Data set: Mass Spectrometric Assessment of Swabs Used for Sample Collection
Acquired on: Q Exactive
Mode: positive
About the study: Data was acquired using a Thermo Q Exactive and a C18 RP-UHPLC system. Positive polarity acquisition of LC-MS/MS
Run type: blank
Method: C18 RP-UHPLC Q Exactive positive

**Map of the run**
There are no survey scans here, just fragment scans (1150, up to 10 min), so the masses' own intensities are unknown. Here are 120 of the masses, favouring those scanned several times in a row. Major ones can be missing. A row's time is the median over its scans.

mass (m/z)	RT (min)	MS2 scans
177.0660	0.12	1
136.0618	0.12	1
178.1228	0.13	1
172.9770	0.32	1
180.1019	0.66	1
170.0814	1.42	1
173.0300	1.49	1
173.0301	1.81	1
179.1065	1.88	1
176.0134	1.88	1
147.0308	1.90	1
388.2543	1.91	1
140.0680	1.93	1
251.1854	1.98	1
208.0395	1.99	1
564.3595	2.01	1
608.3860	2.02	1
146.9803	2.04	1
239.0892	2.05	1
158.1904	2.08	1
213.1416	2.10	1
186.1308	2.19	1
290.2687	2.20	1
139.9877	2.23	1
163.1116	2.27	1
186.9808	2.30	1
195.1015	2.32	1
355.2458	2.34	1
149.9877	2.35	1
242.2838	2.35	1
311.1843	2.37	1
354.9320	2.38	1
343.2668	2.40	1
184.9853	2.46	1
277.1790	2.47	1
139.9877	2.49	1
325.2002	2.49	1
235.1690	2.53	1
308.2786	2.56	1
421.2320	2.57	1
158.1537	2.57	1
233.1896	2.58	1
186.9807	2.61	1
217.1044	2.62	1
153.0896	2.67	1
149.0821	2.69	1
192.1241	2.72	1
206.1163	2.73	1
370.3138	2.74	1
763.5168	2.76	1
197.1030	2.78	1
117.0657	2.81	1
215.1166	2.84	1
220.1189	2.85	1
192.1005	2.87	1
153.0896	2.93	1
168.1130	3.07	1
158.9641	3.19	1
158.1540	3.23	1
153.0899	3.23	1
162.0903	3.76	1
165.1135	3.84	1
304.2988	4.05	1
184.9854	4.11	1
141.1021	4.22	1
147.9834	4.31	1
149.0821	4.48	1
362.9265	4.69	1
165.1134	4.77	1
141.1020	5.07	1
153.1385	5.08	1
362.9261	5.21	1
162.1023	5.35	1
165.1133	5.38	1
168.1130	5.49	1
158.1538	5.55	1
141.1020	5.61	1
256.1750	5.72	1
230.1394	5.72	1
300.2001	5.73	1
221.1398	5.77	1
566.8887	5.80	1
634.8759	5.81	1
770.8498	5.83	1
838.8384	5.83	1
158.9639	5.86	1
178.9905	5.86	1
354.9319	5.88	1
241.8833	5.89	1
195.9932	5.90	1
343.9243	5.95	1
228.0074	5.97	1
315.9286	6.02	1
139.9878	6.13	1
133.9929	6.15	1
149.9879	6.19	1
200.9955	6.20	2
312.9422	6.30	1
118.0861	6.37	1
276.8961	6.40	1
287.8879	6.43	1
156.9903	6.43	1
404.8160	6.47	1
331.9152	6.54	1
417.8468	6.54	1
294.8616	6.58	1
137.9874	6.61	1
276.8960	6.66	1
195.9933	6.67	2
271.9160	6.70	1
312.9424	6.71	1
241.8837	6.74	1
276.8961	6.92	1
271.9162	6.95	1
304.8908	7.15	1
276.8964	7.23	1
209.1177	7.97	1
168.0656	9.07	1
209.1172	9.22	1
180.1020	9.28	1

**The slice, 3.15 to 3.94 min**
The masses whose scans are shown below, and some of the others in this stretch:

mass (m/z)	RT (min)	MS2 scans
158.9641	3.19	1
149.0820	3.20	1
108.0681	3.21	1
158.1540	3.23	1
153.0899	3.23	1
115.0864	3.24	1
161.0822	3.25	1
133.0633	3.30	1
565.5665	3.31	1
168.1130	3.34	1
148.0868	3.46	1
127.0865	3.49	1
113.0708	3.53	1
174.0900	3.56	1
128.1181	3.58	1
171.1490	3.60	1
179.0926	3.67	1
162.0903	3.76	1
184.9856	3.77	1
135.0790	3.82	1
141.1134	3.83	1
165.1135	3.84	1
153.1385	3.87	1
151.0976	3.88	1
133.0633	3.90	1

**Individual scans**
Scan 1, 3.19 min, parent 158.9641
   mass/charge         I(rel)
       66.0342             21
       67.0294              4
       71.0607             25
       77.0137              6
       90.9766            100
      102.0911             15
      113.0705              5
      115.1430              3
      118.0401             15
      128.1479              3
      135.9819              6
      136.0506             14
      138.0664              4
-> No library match. No confident formula.

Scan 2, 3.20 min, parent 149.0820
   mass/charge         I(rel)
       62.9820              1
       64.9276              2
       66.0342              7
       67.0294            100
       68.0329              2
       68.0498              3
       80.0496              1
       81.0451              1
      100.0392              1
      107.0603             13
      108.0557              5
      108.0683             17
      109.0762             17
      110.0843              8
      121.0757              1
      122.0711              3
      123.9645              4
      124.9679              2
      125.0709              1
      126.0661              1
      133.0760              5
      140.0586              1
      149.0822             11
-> Ion formula C7H9N4+; adduct and structure open. Confidence 1.00.
Possible structures for C7H8N4 [M+H]+ (probability): 0.26 (2,6-dimethylpyrimidin-4-yl)cyanamide, Cc1cc(NC#N)nc(C)n1 | 0.12 (4,6-Dimethylpyrimidin-2-yl)cyanamide, Cc1cc(C)nc(NC#N)n1 | 0.09 5,7-dimethyl-[1,2,4]triazolo[1,5-a]pyrimidine, Cc1cc(C)n2ncnc2n1 | 0.53 other
Peaks: 66.0342 C4H4N+ loss of C3H5N3 | 67.0294 C3H3N2+ loss of C4H6N2 | 107.0603 C6H7N2+ loss of CH2N2 | 108.0557 C5H6N3+ loss of C2H3N | 108.0683 C6H8N2+• | 109.0762 C6H9N2+ loss of CN2 | 149.0822 C7H9N4+ (precursor)

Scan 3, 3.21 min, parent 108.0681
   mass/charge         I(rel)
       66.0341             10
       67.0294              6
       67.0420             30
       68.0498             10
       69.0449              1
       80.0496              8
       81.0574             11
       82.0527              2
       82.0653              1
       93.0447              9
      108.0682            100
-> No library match. No confident formula. Neutral losses: HCN to 81.0574. By mass alone: 93.0447 C5H5N2+, 80.0496 C5H6N+, 68.0498 C4H6N+, 67.0294 C3H3N2+, 66.0341 C4H4N+.

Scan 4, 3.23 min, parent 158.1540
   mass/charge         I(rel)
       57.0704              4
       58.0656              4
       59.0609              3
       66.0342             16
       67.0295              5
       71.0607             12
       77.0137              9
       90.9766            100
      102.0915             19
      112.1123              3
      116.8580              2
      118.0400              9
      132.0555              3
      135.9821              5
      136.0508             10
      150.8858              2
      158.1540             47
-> C9H20NO+; most likely C9H19NO as [M+H]+. No structure assigned.

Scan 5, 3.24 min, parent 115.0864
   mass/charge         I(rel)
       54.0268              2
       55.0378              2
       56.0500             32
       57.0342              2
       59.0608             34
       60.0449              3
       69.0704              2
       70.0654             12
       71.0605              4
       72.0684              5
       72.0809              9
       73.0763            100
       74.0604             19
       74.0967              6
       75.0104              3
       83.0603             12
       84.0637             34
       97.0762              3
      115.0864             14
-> C5H11N2O+; most likely C5H10N2O as [M+H]+. No structure assigned. Confidence 0.73.
Peaks: 56.0500 C3H6N+ loss of C2H5NO | 59.0608 C2H7N2+ loss of C3H4O | 70.0654 C4H8N+ loss of CH3NO | 72.0809 C4H10N+ loss of HNCO | 73.0763 C3H9N2+ loss of C2H2O | 74.0604 C3H8NO+ loss of C2H3N | 83.0603 C4H7N2+ loss of CH4O | 115.0864 C5H11N2O+ (precursor)

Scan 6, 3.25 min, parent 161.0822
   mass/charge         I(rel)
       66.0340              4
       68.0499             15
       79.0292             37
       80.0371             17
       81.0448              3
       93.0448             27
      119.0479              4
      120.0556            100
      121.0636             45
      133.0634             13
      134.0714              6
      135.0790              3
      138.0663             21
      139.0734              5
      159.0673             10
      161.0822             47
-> Ion formula C8H9N4+; adduct and structure open. Confidence 1.00.
Peaks: 68.0499 C4H6N+ loss of C4H3N3 | 79.0292 C4H3N2+ loss of C4H6N2 | 80.0371 C4H4N2+• | 93.0448 C5H5N2+ loss of C3H4N2 | 120.0556 C6H6N3+ loss of C2H3N | 121.0636 C6H7N3+• | 133.0634 C7H7N3+• | 134.0714 C7H8N3+ loss of HCN | 161.0822 C8H9N4+ (precursor)

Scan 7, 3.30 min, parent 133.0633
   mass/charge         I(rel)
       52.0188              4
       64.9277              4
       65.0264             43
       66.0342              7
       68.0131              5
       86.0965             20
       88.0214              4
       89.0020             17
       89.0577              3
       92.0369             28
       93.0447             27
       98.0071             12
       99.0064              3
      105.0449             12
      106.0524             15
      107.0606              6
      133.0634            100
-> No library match. No confident formula. Neutral losses: HCN to 106.0524. By mass alone: 105.0449 C6H5N2+, 93.0447 C5H5N2+, 86.0965 C5H12N+, 66.0342 C4H4N+. Often a marker: 86.0965 (leucine or isoleucine immonium); isomers are possible.

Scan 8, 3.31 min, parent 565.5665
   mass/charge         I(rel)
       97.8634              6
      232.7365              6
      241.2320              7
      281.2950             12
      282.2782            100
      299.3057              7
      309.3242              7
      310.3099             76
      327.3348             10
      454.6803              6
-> [M+H]+ of C36H72N2O2; probably N-[2-(hexadecanoylamino)ethyl]octadecanamide, CCCCCCCCCCCCCCCCCC(=O)NCCNC(=O)CCCCCCCCCCCCCCC or a near isomer. Confidence 0.72.
Peaks: 281.2950 C18H37N2+ | 282.2782 C18H36NO+ | 299.3057 C18H39N2O+ | 310.3099 C20H40NO+

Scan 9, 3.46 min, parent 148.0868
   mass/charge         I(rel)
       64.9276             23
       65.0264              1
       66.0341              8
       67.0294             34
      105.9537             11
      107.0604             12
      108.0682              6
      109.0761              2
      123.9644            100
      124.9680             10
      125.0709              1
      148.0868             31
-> Best ion formula, uncertain: C8H10N3+. Much of the strong signal is not assigned to this ion.

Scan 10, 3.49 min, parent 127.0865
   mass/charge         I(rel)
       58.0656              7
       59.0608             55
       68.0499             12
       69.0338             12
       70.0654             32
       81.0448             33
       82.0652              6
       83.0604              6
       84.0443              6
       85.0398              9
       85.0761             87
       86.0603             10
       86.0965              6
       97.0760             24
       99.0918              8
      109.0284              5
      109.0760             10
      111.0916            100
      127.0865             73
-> Ion formula C6H11N2O+; adduct and structure open. Confidence 1.00.
Peaks: 58.0656 C3H8N+ loss of C3H3NO | 59.0608 C2H7N2+ loss of C4H4O | 68.0499 C4H6N+ loss of C2H5NO | 69.0338 C4H5O+ loss of C2H6N2 | 70.0654 C4H8N+ loss of C2H3NO | 81.0448 C4H5N2+ loss of C2H6O | 82.0652 C5H8N+ loss of CH3NO | 83.0604 C4H7N2+ loss of C2H4O | 84.0443 C4H6NO+ loss of C2H5N | 85.0398 C3H5N2O+ loss of C3H6 | 85.0761 C4H9N2+ loss of C2H2O | 86.0603 C4H8NO+ loss of C2H3N | 97.0760 C5H9N2+ loss of CH2O | 99.0918 C5H11N2+ loss of CO | 109.0760 C6H9N2+ loss of H2O | 127.0865 C6H11N2O+ (precursor)

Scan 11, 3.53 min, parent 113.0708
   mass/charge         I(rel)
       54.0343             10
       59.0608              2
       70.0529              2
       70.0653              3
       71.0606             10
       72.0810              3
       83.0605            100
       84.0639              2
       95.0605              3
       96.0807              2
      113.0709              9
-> Ion formula C5H9N2O+; adduct and structure open. Confidence 1.00.
Possible structures for C5H8N2O [M+H]+ (probability): 0.12 2H-pyrimidin-1-ylmethanol, OCN1C=CC=NC1 | 0.03 N#CCCN1COC1 (in silico) | 0.85 other
Peaks: 54.0343 C3H4N+ loss of C2H5NO | 71.0606 C3H7N2+ loss of C2H2O | 83.0605 C4H7N2+ loss of CH2O | 113.0709 C5H9N2O+ (precursor)

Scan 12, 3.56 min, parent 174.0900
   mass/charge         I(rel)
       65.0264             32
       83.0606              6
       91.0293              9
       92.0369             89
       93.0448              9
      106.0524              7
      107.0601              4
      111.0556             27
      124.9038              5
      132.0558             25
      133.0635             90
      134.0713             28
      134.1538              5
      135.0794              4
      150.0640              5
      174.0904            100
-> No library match. No confident formula. By mass alone: 134.0713 C7H8N3+, 132.0558 C7H6N3+.

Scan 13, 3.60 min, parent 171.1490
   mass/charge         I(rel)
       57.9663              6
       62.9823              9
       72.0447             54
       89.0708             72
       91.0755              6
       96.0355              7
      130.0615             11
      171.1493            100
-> C9H19N2O+; most likely C9H18N2O as [M+H]+. No structure assigned. Confidence 0.92.
Possible structures for C9H18N2O [M+H]+ (probability): 0.31 3-Cyclohexyl-1,1-dimethylurea, CN(C)C(=O)NC1CCCCC1 | 0.69 other
Peaks: 72.0447 C3H6NO+ loss of C6H13N | 89.0708 C3H9N2O+ loss of C6H10 | 171.1493 C9H19N2O+ (precursor)

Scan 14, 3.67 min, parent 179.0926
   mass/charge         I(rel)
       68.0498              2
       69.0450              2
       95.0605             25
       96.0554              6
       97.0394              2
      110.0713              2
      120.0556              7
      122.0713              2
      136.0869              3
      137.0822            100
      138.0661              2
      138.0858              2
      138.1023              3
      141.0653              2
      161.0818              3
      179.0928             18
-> Ion formula C8H11N4O+; adduct and structure open. Confidence 1.00.
Peaks: 95.0605 C5H7N2+ loss of C3H4N2O | 96.0554 C4H6N3+ loss of C4H5NO | 120.0556 C6H6N3+ loss of C2H5NO | 137.0822 C6H9N4+ loss of C2H2O | 179.0928 C8H11N4O+ (precursor)

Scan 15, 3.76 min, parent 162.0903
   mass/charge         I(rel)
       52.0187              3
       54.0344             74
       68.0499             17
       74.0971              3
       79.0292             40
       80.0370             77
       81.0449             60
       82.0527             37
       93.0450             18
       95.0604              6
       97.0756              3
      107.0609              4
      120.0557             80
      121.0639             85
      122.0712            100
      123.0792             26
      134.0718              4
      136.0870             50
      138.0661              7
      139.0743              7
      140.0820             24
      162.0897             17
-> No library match. No confident formula. By mass alone: 122.0712 C6H8N3+, 120.0557 C6H6N3+, 95.0604 C5H7N2+, 93.0450 C5H5N2+, 68.0499 C4H6N+, 54.0344 C3H4N+.

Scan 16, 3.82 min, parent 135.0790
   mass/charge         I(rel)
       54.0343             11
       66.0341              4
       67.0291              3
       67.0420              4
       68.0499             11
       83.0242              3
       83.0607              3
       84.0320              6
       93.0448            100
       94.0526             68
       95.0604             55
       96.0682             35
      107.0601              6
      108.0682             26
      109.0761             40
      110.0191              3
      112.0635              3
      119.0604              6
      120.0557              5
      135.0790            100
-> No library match. No confident formula. Neutral losses: HCN to 108.0682. By mass alone: 119.0604 C7H7N2+, 107.0601 C6H7N2+, 95.0604 C5H7N2+, 93.0448 C5H5N2+, 68.0499 C4H6N+.

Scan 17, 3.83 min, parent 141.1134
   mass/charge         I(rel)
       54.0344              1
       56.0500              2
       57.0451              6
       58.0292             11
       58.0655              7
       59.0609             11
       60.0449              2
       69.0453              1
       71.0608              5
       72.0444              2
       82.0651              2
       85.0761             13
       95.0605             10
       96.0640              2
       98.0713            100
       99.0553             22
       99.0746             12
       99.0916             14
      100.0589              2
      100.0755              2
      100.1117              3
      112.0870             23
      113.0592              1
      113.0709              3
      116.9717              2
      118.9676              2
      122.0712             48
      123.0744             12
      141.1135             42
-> Tentatively Methenamine, C1N2CN3CN1CN(C2)C3 (C6H12N4, [M+H]+). Confidence 0.51.
Possible structures for C6H12N4 [M+H]+ (probability): 0.51 Methenamine, C1N2CN3CN1CN(C2)C3 | 0.12 1,3,5,7-tetrazatricyclo[5.1.1.13,5]decane, C1N2CN1CN1CN(C1)C2 | 0.06 1,3,5-triazatricyclo[3.3.1.03,7]nonan-7-amine, NC12CN3CN(CN1C3)C2 | 0.04 1,2,3,4,5,6,7,8-octahydropyrazino[2,3-b]pyrazine, C1CNC2=C(N1)NCCN2 | 0.27 other
Peaks: 57.0451 C2H5N2+ loss of C4H8N2 | 58.0655 C3H8N+ loss of C3H5N3 | 59.0609 C2H7N2+ loss of C4H6N2 | 71.0608 C3H7N2+ loss of C3H6N2 | 85.0761 C4H9N2+ loss of C2H4N2 | 95.0605 C5H7N2+ loss of CH6N2 | 98.0713 C4H8N3+ loss of C2H5N | 99.0916 C5H11N2+ loss of CH2N2 | 112.0870 C5H10N3+ loss of CH3N | 141.1135 C6H13N4+ (precursor)

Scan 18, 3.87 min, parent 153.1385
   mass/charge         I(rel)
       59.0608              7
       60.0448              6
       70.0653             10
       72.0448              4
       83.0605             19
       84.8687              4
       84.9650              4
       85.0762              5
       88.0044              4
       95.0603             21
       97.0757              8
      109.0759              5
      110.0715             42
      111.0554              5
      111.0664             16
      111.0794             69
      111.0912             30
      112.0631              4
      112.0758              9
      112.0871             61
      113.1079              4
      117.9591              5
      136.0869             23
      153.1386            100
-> Best ion formula, uncertain: C9H17N2+. This ion alone may not settle the call.

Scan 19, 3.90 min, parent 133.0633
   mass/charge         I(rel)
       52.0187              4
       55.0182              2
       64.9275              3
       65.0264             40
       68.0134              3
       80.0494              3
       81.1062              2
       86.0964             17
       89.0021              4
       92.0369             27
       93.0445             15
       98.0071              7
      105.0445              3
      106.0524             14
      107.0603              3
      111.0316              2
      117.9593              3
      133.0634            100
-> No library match. No confident formula. Neutral losses: HCN to 106.0524. By mass alone: 105.0445 C6H5N2+, 93.0445 C5H5N2+, 86.0964 C5H12N+. Often a marker: 86.0964 (leucine or isoleucine immonium); isomers are possible.

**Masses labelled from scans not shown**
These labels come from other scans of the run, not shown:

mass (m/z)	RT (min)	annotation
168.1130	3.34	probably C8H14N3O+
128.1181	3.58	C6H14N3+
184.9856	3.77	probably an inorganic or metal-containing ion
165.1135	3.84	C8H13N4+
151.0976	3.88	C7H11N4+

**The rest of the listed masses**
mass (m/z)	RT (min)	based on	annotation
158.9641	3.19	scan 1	unknown
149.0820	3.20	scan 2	C7H9N4+
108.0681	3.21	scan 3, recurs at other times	unknown (perhaps background, or a peak's tail)
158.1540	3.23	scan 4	probably C9H19NO [M+H]+
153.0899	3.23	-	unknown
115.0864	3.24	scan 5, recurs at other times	probably C5H10N2O [M+H]+ (perhaps background, or a peak's tail)
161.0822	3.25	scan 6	C8H9N4+
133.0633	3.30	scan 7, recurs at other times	unknown (perhaps background, or a peak's tail)
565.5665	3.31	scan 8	likely N-[2-(hexadecanoylamino)ethyl]octadecanamide or an isomer, C36H72N2O2 [M+H]+, usually a lab contaminant
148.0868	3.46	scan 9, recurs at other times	tentatively C8H10N3+ (the spectrum may be mixed) (perhaps background, or a peak's tail)
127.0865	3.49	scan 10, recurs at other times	C6H11N2O+ (perhaps background, or a peak's tail)
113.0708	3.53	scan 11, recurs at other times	C5H9N2O+ (perhaps background, or a peak's tail)
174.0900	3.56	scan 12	unknown
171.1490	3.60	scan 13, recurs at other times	probably C9H18N2O [M+H]+ (perhaps background, or a peak's tail)
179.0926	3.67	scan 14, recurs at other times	C8H11N4O+ (perhaps background, or a peak's tail)
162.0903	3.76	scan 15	unknown
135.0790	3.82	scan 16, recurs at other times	unknown (perhaps background, or a peak's tail)
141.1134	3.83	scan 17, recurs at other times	tentatively Methenamine, C6H12N4 [M+H]+, usually a lab contaminant (perhaps background, or a peak's tail)
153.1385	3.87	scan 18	tentatively C9H17N2+
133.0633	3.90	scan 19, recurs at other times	unknown (perhaps background, or a peak's tail)